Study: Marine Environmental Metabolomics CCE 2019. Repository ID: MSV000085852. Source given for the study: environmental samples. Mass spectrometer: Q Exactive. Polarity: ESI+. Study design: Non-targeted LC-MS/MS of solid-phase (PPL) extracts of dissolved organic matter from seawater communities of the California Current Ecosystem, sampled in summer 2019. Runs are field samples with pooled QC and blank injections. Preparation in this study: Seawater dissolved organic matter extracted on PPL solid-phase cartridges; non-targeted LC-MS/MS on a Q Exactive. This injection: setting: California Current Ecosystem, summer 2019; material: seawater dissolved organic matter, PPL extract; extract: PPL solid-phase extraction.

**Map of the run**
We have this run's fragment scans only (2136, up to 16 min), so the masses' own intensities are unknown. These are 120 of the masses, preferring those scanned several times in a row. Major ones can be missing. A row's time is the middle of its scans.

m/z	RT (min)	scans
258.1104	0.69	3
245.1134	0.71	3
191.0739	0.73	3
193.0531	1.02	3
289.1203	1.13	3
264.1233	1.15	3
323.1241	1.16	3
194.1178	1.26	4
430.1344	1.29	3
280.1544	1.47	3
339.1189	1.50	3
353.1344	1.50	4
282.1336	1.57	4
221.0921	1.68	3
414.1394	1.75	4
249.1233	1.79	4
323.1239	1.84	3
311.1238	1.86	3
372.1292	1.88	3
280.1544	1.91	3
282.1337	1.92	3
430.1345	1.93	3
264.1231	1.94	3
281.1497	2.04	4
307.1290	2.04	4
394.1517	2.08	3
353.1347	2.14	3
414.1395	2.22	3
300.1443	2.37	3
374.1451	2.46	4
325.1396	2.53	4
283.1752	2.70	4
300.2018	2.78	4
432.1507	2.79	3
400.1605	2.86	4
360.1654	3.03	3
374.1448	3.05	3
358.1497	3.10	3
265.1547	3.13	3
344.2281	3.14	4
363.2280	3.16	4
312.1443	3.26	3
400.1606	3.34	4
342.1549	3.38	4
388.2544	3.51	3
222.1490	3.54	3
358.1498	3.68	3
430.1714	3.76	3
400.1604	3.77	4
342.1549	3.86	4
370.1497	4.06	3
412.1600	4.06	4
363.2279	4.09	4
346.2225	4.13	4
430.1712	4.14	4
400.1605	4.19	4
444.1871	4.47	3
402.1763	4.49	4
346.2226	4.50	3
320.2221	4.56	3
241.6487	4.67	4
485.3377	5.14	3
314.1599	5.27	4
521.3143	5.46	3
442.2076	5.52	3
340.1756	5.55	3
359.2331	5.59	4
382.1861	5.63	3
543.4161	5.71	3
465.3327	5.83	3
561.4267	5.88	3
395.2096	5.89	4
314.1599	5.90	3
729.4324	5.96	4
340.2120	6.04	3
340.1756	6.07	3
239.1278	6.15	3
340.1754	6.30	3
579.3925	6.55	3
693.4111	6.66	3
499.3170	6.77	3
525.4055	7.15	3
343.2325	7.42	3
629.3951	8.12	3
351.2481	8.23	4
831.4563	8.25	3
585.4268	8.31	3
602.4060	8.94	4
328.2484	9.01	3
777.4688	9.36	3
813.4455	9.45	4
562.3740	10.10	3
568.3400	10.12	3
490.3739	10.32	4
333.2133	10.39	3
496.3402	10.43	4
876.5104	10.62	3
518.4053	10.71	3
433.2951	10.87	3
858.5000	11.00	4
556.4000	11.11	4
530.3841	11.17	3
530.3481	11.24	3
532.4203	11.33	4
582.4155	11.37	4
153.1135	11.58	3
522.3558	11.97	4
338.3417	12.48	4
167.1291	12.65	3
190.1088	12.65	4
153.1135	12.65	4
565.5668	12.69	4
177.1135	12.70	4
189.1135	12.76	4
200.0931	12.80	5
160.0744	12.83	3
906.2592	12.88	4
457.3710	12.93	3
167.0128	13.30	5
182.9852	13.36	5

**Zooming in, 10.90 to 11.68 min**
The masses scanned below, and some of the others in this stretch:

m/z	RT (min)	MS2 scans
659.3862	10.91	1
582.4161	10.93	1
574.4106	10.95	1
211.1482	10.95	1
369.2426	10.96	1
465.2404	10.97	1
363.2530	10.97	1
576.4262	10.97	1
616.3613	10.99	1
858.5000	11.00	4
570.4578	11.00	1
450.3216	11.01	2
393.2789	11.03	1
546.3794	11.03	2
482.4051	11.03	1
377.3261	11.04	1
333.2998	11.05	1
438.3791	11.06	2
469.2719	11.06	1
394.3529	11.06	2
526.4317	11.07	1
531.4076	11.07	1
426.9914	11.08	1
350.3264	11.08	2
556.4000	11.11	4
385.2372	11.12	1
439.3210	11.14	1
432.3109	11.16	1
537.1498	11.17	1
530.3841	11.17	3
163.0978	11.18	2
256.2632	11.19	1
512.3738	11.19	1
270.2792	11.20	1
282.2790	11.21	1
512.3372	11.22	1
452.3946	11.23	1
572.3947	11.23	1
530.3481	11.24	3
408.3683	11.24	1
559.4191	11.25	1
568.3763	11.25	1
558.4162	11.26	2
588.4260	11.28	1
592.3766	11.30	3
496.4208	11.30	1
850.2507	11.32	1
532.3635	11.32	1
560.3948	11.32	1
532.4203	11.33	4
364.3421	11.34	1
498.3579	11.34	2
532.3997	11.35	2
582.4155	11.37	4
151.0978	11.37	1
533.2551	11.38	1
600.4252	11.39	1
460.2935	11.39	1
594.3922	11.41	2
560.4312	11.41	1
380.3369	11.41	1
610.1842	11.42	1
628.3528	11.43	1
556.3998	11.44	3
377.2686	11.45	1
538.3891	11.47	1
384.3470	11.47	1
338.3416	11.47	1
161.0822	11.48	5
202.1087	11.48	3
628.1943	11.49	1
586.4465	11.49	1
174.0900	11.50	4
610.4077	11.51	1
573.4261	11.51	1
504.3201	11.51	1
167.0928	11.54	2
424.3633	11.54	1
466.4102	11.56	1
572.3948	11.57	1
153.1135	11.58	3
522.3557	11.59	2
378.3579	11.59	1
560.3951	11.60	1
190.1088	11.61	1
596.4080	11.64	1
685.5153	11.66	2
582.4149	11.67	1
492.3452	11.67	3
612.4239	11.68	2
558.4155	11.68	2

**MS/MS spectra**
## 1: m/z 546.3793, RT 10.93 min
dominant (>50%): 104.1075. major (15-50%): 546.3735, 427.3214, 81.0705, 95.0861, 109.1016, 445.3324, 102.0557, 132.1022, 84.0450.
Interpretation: Ion formula probably C32H52NO6+.
Peaks:
445.3324: C28H45O4+
427.3214: C28H43O3+
132.1022: C6H14NO2+
109.1016: C8H13+
104.1075: C5H14NO+
102.0557: C4H8NO2+
95.0861: C7H11+
84.0450: C4H6NO+
81.0705: C6H9+

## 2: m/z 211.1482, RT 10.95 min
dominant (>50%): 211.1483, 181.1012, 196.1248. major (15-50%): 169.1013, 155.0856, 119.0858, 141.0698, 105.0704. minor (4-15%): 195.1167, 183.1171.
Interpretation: Composition C16H19+; not identified further.
Peaks:
211.1483: C16H19+ precursor
196.1248: C15H16+•
195.1167: C15H15+ loss of CH4
183.1171: C14H15+ loss of C2H4
181.1012: C14H13+ loss of C2H6
169.1013: C13H13+ loss of C3H6
155.0856: C12H11+ loss of C4H8
141.0698: C11H9+ loss of C5H10
119.0858: C9H11+ loss of C7H8
105.0704: C8H9+

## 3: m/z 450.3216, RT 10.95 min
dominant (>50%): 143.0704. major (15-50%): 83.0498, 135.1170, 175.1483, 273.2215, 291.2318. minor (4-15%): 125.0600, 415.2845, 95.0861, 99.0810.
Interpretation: Composition C26H44NO5+; not identified further.
Peaks:
415.2845: C26H39O4+ loss of H2O + NH3
273.2215: C19H29O+
175.1483: C13H19+
143.0704: C7H11O3+
135.1170: C10H15+
125.0600: C7H9O2+
99.0810: C6H11O+
95.0861: C7H11+
83.0498: C5H7O+

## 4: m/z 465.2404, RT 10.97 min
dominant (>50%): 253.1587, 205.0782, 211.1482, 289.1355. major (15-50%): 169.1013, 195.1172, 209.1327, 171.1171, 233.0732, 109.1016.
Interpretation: Fragments with one fitting formula: 171.1171 C13H15+, 169.1013 C13H13+, 109.1016 C8H13+. No formula scored well. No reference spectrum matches.

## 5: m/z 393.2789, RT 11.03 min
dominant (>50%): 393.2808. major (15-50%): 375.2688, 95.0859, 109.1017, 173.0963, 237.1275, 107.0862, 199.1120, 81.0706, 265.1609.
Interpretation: Composition C27H37O2+; not identified further.
Peaks:
393.2808: C27H37O2+ precursor
375.2688: C27H35O+ loss of H2O
237.1275: C17H17O+
199.1120: C14H15O+
173.0963: C12H13O+
109.1017: C8H13+
107.0862: C8H11+
95.0859: C7H11+
81.0706: C6H9+

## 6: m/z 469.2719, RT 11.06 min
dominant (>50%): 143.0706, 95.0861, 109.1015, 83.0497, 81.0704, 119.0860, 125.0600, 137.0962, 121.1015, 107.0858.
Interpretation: Fragments with one fitting formula: 143.0706 C7H11O3+, 137.0962 C9H13O+, 125.0600 C7H9O2+, 121.1015 C9H13+, 119.0860 C9H11+, 109.1015 C8H13+, 107.0858 C8H11+, 95.0861 C7H11+, 83.0497 C5H7O+, 81.0704 C6H9+. Formula candidates: C25H42O6P+, score 0.43. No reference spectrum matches.

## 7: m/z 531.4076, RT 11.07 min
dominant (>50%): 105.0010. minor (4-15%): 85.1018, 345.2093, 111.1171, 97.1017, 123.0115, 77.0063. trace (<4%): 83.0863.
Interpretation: C30H59O5S+; most likely C30H58O5S as [M+H]+. No structure assigned. Likely class: Carboxylic acids and derivatives.
Peaks:
123.0115: C3H7O3S+
111.1171: C8H15+
105.0010: C3H5O2S+
97.1017: C7H13+
85.1018: C6H13+
77.0063: C2H5OS+

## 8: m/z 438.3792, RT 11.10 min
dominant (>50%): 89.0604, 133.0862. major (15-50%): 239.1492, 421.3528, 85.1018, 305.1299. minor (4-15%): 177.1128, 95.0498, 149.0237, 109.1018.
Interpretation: C23H52NO6+; most likely C23H48O6 as [M+NH4]+. No structure assigned. Likely class: Organooxygen compounds.
Peaks:
421.3528: C23H49O6+ loss of NH3
239.1492: C10H23O6+
109.1018: C8H13+
95.0498: C6H7O+
85.1018: C6H13+

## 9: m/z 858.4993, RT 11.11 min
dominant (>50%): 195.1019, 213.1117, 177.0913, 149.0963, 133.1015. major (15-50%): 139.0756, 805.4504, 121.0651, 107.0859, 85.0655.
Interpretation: C47H72NO13+; most likely C47H68O13 as [M+NH4]+. No structure assigned.
Peaks:
195.1019: C11H15O3+
177.0913: C11H13O2+
149.0963: C10H13O+
139.0756: C8H11O2+
121.0651: C8H9O+
107.0859: C8H11+
85.0655: C5H9O+

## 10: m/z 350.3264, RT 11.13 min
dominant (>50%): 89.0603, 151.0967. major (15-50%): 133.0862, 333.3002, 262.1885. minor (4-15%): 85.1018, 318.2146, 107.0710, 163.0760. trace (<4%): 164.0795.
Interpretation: C19H44NO4+; most likely C19H40O4 as [M+NH4]+. No structure assigned. Likely class: Organooxygen compounds.
Candidates for C19H40O4 [M+NH4]+, with the chance of each:
2-[2-(2-tridecoxyethoxy)ethoxy]ethanol, CCCCCCCCCCCCCOCCOCCOCCO (0.43)
2-[2-[2-(11-methyldodecoxy)ethoxy]ethoxy]ethanol, CC(C)CCCCCCCCCCOCCOCCOCCO (0.03)
none of these (0.54)
Peaks:
333.3002: C19H41O4+ loss of NH3
151.0967: C6H15O4+
107.0710: C4H11O3+
85.1018: C6H13+

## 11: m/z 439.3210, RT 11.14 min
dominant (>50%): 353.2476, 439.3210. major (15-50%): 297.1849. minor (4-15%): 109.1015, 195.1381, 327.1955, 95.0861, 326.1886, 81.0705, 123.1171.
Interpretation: Composition C29H43O3+; not identified further.
Peaks:
439.3210: C29H43O3+ precursor
353.2476: C24H33O2+ loss of C5H10O
195.1381: C12H19O2+
123.1171: C9H15+
109.1015: C8H13+
95.0861: C7H11+
81.0705: C6H9+

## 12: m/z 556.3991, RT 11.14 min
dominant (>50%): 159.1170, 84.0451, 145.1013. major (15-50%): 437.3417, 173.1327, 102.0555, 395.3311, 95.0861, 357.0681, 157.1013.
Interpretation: Composition C34H54NO5+; not identified further.
Peaks:
437.3417: C30H45O2+
395.3311: C28H43O+
173.1327: C13H17+
159.1170: C12H15+
157.1013: C12H13+
102.0555: C4H8NO2+
95.0861: C7H11+
84.0451: C4H6NO+

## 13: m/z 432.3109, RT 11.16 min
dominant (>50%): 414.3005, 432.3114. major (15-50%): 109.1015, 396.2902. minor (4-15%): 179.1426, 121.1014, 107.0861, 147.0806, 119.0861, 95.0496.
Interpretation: Composition C26H42NO4+; not identified further.
Peaks:
432.3114: C26H42NO4+ precursor
414.3005: C26H40NO3+ loss of H2O
396.2902: C26H38NO2+ loss of 2 H2O
147.0806: C10H11O+
121.1014: C9H13+
119.0861: C9H11+
109.1015: C8H13+
107.0861: C8H11+
95.0496: C6H7O+

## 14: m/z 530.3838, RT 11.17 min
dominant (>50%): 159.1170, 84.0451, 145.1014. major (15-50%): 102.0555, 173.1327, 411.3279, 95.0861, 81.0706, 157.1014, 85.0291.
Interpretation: Composition C32H52NO5+; not identified further.
Peaks:
411.3279: C28H43O2+
173.1327: C13H17+
159.1170: C12H15+
157.1014: C12H13+
102.0555: C4H8NO2+
95.0861: C7H11+
85.0291: C4H5O2+
84.0451: C4H6NO+
81.0706: C6H9+

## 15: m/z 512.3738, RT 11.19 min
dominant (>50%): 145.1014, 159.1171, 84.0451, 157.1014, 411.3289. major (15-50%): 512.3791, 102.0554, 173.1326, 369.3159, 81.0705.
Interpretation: Composition C32H50NO4+; not identified further.
Peaks:
512.3791: C32H50NO4+ precursor
369.3159: C26H41O+
173.1326: C13H17+
159.1171: C12H15+
157.1014: C12H13+
102.0554: C4H8NO2+
84.0451: C4H6NO+
81.0705: C6H9+

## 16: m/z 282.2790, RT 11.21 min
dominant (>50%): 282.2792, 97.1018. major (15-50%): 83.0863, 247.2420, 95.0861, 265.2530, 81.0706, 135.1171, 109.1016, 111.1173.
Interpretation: Composition C18H36NO+; not identified further. Likely class: Fatty Acyls.
Peaks:
282.2792: C18H36NO+ precursor
265.2530: C18H33O+ loss of NH3
247.2420: C18H31+ loss of H2O + NH3
135.1171: C10H15+
111.1173: C8H15+
109.1016: C8H13+
97.1018: C7H13+
95.0861: C7H11+
83.0863: C6H11+
81.0706: C6H9+

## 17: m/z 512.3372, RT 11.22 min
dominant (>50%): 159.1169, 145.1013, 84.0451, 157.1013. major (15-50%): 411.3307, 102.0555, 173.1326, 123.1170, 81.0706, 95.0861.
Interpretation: Composition C31H46NO5+; not identified further.
Peaks:
173.1326: C13H17+
159.1169: C12H15+
157.1013: C12H13+
123.1170: C9H15+
102.0555: C4H8NO2+
95.0861: C7H11+
84.0451: C4H6NO+
81.0706: C6H9+

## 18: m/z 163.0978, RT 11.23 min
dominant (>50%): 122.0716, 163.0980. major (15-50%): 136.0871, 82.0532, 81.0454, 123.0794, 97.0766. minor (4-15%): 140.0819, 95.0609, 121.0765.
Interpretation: Composition C8H11N4+; not identified further.
Peaks:
163.0980: C8H11N4+ precursor
136.0871: C7H10N3+ loss of HCN
123.0794: C6H9N3+•
122.0716: C6H8N3+ loss of C2H3N
121.0765: C7H9N2+ loss of CH2N2
97.0766: C5H9N2+ loss of C3H2N2
95.0609: C5H7N2+ loss of C3H4N2
81.0454: C4H5N2+ loss of C4H6N2

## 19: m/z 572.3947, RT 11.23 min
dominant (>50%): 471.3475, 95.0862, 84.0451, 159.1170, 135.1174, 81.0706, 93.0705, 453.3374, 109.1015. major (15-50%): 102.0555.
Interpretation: Composition C34H54NO6+; not identified further.
Peaks:
471.3475: C30H47O4+
453.3374: C30H45O3+
159.1170: C12H15+
135.1174: C10H15+
109.1015: C8H13+
102.0555: C4H8NO2+
95.0862: C7H11+
93.0705: C7H9+
84.0451: C4H6NO+
81.0706: C6H9+

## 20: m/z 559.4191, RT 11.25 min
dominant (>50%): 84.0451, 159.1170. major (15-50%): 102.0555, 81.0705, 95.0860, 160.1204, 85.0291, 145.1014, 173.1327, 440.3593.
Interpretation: Fragments with one fitting formula: 173.1327 C13H17+, 159.1170 C12H15+, 102.0555 C4H8NO2+, 95.0860 C7H11+, 85.0291 C4H5O2+, 84.0451 C4H6NO+, 81.0705 C6H9+. Possible markers: 84.0451 (glutamate or glutamine fragment). No formula scored well. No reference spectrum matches.

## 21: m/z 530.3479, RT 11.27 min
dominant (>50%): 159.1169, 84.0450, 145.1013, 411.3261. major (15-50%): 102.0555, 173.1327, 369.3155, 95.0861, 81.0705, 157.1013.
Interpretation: Composition C31H48NO6+; not identified further.
Peaks:
411.3261: C28H43O2+
369.3155: C26H41O+
173.1327: C13H17+
159.1169: C12H15+
157.1013: C12H13+
102.0555: C4H8NO2+
95.0861: C7H11+
84.0450: C4H6NO+
81.0705: C6H9+

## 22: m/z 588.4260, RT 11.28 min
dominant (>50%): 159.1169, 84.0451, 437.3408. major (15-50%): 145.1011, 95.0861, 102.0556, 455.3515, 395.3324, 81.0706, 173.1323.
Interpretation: Composition C35H58NO6+; not identified further.
Peaks:
395.3324: C28H43O+
173.1323: C13H17+
159.1169: C12H15+
102.0556: C4H8NO2+
95.0861: C7H11+
84.0451: C4H6NO+
81.0706: C6H9+

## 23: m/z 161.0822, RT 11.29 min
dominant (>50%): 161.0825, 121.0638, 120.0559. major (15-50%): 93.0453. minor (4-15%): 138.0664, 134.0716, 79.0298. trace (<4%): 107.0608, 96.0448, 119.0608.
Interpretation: Composition C8H9N4+; not identified further.
Peaks:
161.0825: C8H9N4+ precursor
134.0716: C7H8N3+ loss of HCN
121.0638: C6H7N3+•
120.0559: C6H6N3+ loss of C2H3N
93.0453: C5H5N2+ loss of C3H4N2
79.0298: C4H3N2+ loss of C4H6N2

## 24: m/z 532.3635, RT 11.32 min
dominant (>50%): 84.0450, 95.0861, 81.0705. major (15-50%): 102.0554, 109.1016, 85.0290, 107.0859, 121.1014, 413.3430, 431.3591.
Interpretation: Ion formula probably C31H50NO6+.
Peaks:
413.3430: C28H45O2+
121.1014: C9H13+
109.1016: C8H13+
107.0859: C8H11+
102.0554: C4H8NO2+
95.0861: C7H11+
85.0290: C4H5O2+
84.0450: C4H6NO+
81.0705: C6H9+

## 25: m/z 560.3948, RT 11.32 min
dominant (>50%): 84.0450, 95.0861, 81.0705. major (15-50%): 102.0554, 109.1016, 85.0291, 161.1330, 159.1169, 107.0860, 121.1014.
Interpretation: Composition C33H54NO6+; not identified further.
Peaks:
161.1330: C12H17+
159.1169: C12H15+
121.1014: C9H13+
109.1016: C8H13+
107.0860: C8H11+
102.0554: C4H8NO2+
95.0861: C7H11+
85.0291: C4H5O2+
84.0450: C4H6NO+
81.0705: C6H9+

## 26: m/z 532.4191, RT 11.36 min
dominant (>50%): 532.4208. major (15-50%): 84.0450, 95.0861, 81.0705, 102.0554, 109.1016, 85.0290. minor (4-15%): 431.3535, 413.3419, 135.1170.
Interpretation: Ion formula probably C27H59NNaO7+. This ion alone may not settle the call.
Peaks:
532.4208: C27H59NNaO7+ precursor
135.1170: C10H15+
109.1016: C8H13+
102.0554: C4H8NO2+
95.0861: C7H11+
85.0290: C4H5O2+
84.0450: C4H6NO+
81.0705: C6H9+

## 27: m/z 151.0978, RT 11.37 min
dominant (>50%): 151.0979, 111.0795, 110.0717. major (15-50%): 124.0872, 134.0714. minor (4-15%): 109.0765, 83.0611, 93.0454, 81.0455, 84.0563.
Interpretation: Composition C7H11N4+; not identified further.
Peaks:
151.0979: C7H11N4+ precursor
134.0714: C7H8N3+ loss of NH3
124.0872: C6H10N3+ loss of HCN
110.0717: C5H8N3+ loss of C2H3N
109.0765: C6H9N2+ loss of CH2N2
93.0454: C5H5N2+ loss of C2H6N2
84.0563: C3H6N3+ loss of C4H5N
83.0611: C4H7N2+ loss of C3H4N2
81.0455: C4H5N2+ loss of C3H6N2

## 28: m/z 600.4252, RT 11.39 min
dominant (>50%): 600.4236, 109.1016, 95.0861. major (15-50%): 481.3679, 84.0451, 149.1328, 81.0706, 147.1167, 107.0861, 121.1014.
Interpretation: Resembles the [M+H]+ spectrum of a known compound (C=C(C)C1CCC2(C(=O)OCC(N)(CO)CO)CCC3(C)C(CCC4C5(C)CCC(OC(C)=O)C(C)(C)C5CCC43C)C12, m/z 602.4415); the precursor differs by -H2. Formula C36H57NO6, [M+H]+. Treat the relationship as a lead only.
Peaks:
600.4236: C36H58NO6+ precursor
149.1328: C11H17+
147.1167: C11H15+
121.1014: C9H13+
109.1016: C8H13+
107.0861: C8H11+
95.0861: C7H11+
81.0706: C6H9+

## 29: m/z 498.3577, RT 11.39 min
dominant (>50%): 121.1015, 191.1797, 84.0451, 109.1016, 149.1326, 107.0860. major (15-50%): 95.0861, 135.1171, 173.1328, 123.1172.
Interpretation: Composition C31H48NO4+; not identified further.
Peaks:
191.1797: C14H23+
173.1328: C13H17+
149.1326: C11H17+
135.1171: C10H15+
123.1172: C9H15+
121.1015: C9H13+
109.1016: C8H13+
107.0860: C8H11+
95.0861: C7H11+
84.0451: C4H6NO+

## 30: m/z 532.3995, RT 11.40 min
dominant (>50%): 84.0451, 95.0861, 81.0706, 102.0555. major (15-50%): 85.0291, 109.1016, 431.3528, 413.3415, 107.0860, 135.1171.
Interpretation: Composition C32H54NO5+; not identified further.
Peaks:
431.3528: C28H47O3+
413.3415: C28H45O2+
135.1171: C10H15+
109.1016: C8H13+
107.0860: C8H11+
102.0555: C4H8NO2+
95.0861: C7H11+
85.0291: C4H5O2+
84.0451: C4H6NO+
81.0706: C6H9+

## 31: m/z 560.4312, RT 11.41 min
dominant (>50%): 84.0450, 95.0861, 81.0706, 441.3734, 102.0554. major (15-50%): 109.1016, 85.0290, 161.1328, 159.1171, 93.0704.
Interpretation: Composition C34H58NO5+; not identified further.
Peaks:
441.3734: C30H49O2+
161.1328: C12H17+
159.1171: C12H15+
109.1016: C8H13+
102.0554: C4H8NO2+
95.0861: C7H11+
93.0704: C7H9+
85.0290: C4H5O2+
84.0450: C4H6NO+
81.0706: C6H9+

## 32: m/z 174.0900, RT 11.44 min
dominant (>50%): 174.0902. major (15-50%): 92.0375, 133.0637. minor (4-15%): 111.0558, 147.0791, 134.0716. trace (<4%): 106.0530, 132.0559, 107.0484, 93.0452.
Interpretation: Mass differences fit HCN to 147.0791. Fragments with one fitting formula: 134.0716 C7H8N3+, 132.0559 C7H6N3+. No formula scored well. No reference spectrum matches.

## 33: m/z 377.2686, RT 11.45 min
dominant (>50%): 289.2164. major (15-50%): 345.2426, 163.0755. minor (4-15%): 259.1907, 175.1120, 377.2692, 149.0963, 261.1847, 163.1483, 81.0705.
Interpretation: Composition C23H37O4+; not identified further.
Peaks:
377.2692: C23H37O4+ precursor
345.2426: C22H33O3+ loss of CH4O
289.2164: C19H29O2+ loss of C4H8O2
259.1907: C14H27O4+
175.1120: C12H15O+
163.1483: C12H19+
163.0755: C10H11O2+
149.0963: C10H13O+
81.0705: C6H9+

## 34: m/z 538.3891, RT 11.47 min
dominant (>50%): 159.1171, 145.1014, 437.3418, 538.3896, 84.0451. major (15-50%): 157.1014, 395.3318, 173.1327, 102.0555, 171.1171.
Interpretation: Ion formula probably C34H52NO4+.
Peaks:
538.3896: C34H52NO4+ precursor
437.3418: C30H45O2+
395.3318: C28H43O+
173.1327: C13H17+
171.1171: C13H15+
159.1171: C12H15+
157.1014: C12H13+
102.0555: C4H8NO2+
84.0451: C4H6NO+

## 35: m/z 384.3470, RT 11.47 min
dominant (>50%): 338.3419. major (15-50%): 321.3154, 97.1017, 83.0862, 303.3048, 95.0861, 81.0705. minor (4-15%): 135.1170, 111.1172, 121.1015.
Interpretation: C23H46NO3+; most likely C23H45NO3 as [M+H]+. No structure assigned.
Candidates for C23H45NO3 [M+H]+, with the chance of each:
23-amino-23-oxotricosanoic acid, NC(=O)CCCCCCCCCCCCCCCCCCCCCC(=O)O (0.14)
none of these (0.86)
Peaks:
338.3419: C22H44NO+ loss of CH2O2
321.3154: C22H41O+ loss of CH5NO2
303.3048: C22H39+
135.1170: C10H15+
121.1015: C9H13+
111.1172: C8H15+
97.1017: C7H13+
95.0861: C7H11+
83.0862: C6H11+
81.0705: C6H9+

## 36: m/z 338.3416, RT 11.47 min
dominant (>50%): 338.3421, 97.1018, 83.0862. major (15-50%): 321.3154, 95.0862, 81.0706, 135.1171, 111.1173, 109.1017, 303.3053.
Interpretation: Composition C22H44NO+; not identified further. Likely class: Fatty Acyls.
Peaks:
338.3421: C22H44NO+ precursor
321.3154: C22H41O+ loss of NH3
303.3053: C22H39+ loss of H2O + NH3
135.1171: C10H15+
111.1173: C8H15+
109.1017: C8H13+
97.1018: C7H13+
95.0862: C7H11+
83.0862: C6H11+
81.0706: C6H9+

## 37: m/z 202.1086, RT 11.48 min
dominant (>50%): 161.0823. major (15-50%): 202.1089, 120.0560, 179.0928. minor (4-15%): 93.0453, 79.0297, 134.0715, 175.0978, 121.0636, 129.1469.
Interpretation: Composition C10H12N5+; not identified further.
Peaks:
202.1089: C10H12N5+ precursor
175.0978: C9H11N4+ loss of HCN
161.0823: C8H9N4+ loss of C2H3N
134.0715: C7H8N3+ loss of C3H4N2
120.0560: C6H6N3+ loss of C4H6N2
93.0453: C5H5N2+
79.0297: C4H3N2+

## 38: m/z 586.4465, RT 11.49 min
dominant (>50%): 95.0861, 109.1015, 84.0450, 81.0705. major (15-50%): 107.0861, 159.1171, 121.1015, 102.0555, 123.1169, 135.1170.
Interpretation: Composition C36H60NO5+; not identified further.
Peaks:
159.1171: C12H15+
135.1170: C10H15+
123.1169: C9H15+
121.1015: C9H13+
109.1015: C8H13+
107.0861: C8H11+
102.0555: C4H8NO2+
95.0861: C7H11+
84.0450: C4H6NO+
81.0705: C6H9+

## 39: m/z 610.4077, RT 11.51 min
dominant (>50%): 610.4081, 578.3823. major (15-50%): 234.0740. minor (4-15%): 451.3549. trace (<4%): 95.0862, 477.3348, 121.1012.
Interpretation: Mass differences fit CH4O to 578.3823. Formula candidates: C30H61NO9P+, score 0.69. If right, neutral C30H60NO9P, [M+H]+. Assuming C30H61NO9P+: assigned ions: 578.3823 C29H57NO8P+, 477.3348 C25H50O6P+, 451.3549 C24H52O5P+, 234.0740 C5H17NO7P+, 95.0862 C7H11+. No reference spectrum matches.

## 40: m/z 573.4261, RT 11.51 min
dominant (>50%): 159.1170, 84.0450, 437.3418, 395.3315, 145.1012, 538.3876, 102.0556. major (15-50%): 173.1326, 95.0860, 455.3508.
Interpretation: Ion formula probably C34H57N2O5+.
Peaks:
455.3508: C25H47N2O5+
437.3418: C30H45O2+
395.3315: C28H43O+
173.1326: C13H17+
159.1170: C12H15+
102.0556: C4H8NO2+
95.0860: C7H11+
84.0450: C4H6NO+

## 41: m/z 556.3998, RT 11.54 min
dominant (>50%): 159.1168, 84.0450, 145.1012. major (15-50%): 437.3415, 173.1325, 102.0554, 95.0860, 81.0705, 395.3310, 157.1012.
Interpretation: C34H54NO5+; most likely C34H53NO5 as [M+H]+. No structure assigned.
Peaks:
395.3310: C28H43O+
173.1325: C13H17+
159.1168: C12H15+
157.1012: C12H13+
102.0554: C4H8NO2+
95.0860: C7H11+
84.0450: C4H6NO+
81.0705: C6H9+

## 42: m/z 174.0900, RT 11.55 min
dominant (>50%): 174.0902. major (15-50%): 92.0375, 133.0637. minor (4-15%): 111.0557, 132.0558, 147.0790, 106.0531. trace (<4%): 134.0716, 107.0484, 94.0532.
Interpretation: Mass differences fit HCN to 147.0790. Fragments with one fitting formula: 134.0716 C7H8N3+, 132.0558 C7H6N3+. No formula scored well. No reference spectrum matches.

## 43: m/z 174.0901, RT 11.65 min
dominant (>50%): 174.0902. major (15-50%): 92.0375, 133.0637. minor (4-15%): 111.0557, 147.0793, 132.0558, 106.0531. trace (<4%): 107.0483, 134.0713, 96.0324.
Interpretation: Mass differences fit HCN to 147.0793. Fragments with one fitting formula: 134.0713 C7H8N3+, 132.0558 C7H6N3+. No formula scored well. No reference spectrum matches.

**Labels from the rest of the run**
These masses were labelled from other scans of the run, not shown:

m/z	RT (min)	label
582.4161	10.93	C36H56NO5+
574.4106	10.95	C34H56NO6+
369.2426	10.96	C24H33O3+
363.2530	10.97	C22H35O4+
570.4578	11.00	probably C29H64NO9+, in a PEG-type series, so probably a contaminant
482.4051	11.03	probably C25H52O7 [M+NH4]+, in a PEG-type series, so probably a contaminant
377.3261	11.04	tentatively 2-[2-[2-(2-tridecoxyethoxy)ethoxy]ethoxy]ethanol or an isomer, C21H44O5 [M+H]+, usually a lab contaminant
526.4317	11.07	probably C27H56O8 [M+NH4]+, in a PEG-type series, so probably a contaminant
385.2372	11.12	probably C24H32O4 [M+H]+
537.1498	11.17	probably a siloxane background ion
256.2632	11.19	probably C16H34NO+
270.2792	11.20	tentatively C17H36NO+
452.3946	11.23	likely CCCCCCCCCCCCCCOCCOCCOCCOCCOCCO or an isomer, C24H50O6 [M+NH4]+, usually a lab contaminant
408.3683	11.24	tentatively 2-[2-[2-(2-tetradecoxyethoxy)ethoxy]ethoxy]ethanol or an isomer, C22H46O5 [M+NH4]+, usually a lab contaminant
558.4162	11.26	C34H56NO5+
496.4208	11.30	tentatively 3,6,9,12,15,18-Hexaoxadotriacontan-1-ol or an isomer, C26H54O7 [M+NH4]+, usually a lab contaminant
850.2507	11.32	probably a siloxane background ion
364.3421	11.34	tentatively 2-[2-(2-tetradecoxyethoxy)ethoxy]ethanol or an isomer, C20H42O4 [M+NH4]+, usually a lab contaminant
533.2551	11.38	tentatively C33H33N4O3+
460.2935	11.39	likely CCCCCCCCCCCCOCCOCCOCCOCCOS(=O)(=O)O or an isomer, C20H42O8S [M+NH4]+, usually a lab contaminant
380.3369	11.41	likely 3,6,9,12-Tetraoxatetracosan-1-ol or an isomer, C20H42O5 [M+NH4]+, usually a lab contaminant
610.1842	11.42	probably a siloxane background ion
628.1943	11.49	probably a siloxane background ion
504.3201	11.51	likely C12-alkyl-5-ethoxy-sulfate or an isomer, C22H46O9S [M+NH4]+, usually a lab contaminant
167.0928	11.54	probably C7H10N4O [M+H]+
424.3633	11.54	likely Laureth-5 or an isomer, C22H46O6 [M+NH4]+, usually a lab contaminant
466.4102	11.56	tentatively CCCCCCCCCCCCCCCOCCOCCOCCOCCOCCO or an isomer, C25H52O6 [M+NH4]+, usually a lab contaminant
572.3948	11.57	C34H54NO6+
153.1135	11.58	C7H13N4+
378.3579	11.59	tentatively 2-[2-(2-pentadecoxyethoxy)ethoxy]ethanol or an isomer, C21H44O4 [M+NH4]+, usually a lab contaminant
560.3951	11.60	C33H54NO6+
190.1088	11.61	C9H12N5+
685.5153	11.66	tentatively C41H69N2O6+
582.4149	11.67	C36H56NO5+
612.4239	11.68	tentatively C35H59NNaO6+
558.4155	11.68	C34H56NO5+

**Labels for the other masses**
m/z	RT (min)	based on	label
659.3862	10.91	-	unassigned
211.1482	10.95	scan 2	C16H19+
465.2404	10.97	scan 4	unassigned
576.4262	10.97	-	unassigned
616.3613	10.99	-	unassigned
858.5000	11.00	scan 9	probably C47H68O13 [M+NH4]+
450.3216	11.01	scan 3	C26H44NO5+
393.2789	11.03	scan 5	C27H37O2+
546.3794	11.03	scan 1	tentatively C32H52NO6+
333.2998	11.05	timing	probably [M+H]+ of the molecule that gives 350.3264 (C19H40O4), in a PEG-type series, so probably a contaminant
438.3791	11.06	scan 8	probably C23H48O6 [M+NH4]+, in a PEG-type series, so probably a contaminant
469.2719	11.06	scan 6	unassigned
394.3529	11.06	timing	probably [M+NH4]+ of the molecule that gives 377.3261 (C21H44O5), usually a lab contaminant
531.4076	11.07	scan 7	probably C30H58O5S [M+H]+
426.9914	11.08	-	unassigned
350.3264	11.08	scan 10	probably C19H40O4 [M+NH4]+, in a PEG-type series, so probably a contaminant
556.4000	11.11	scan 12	C34H54NO5+
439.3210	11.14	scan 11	C29H43O3+
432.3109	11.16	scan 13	C26H42NO4+
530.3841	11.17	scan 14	C32H52NO5+
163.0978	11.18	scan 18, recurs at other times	C8H11N4+ (perhaps background, or a peak's tail)
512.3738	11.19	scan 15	C32H50NO4+
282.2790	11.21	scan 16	C18H36NO+
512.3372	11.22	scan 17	C31H46NO5+
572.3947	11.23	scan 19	C34H54NO6+
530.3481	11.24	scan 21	C31H48NO6+
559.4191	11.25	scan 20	unassigned
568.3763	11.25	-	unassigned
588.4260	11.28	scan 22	C35H58NO6+
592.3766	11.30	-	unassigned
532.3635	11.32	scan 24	tentatively C31H50NO6+
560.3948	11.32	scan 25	C33H54NO6+
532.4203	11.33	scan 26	tentatively C27H59NNaO7+
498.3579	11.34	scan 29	C31H48NO4+
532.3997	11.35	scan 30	C32H54NO5+
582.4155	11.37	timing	probably [M+H-H2O]+ of the molecule that gives 600.4252 (C36H57NO6)
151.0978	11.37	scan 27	C7H11N4+
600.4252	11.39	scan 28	probably C36H57NO6 [M+H]+
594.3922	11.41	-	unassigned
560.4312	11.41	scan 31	C34H58NO5+
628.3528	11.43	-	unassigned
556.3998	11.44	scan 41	probably C34H53NO5 [M+H]+
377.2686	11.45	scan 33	C23H37O4+
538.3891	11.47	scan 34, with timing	probably [M+H-H2O]+ of the molecule that gives 556.3998 (C34H53NO5)
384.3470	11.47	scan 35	probably C23H45NO3 [M+H]+
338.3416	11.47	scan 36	C22H44NO+
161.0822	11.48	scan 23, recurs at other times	C8H9N4+ (perhaps background, or a peak's tail)
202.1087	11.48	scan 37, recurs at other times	C10H12N5+ (perhaps background, or a peak's tail)
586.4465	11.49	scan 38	C36H60NO5+
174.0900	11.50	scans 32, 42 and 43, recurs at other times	unassigned (perhaps background, or a peak's tail)
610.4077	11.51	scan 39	unassigned
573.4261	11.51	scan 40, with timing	probably [M+NH4]+ of the molecule that gives 556.3998 (C34H53NO5)
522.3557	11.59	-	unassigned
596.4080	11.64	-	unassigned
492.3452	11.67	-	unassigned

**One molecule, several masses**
- At 11.04 min, 2 masses probably come from one molecule, tentatively 2-[2-[2-(2-tridecoxyethoxy)ethoxy]ethoxy]ethanol or an isomer (C21H44O5), usually a lab contaminant: 377.3261 [M+H]+ and 394.3529 [M+NH4]+.
- At 11.08 min, 2 masses probably come from one molecule, C19H40O4, in a PEG-type series, so probably a contaminant: 350.3264 [M+NH4]+ and 333.2998 [M+H]+.
- At 11.39 min, 2 masses probably come from one molecule, C36H57NO6: 600.4252 [M+H]+ and 582.4155 [M+H-H2O]+.
- At 11.44 min, 3 masses probably come from one molecule, C34H53NO5: 556.3998 [M+H]+, 573.4261 [M+NH4]+ and 538.3891 [M+H-H2O]+.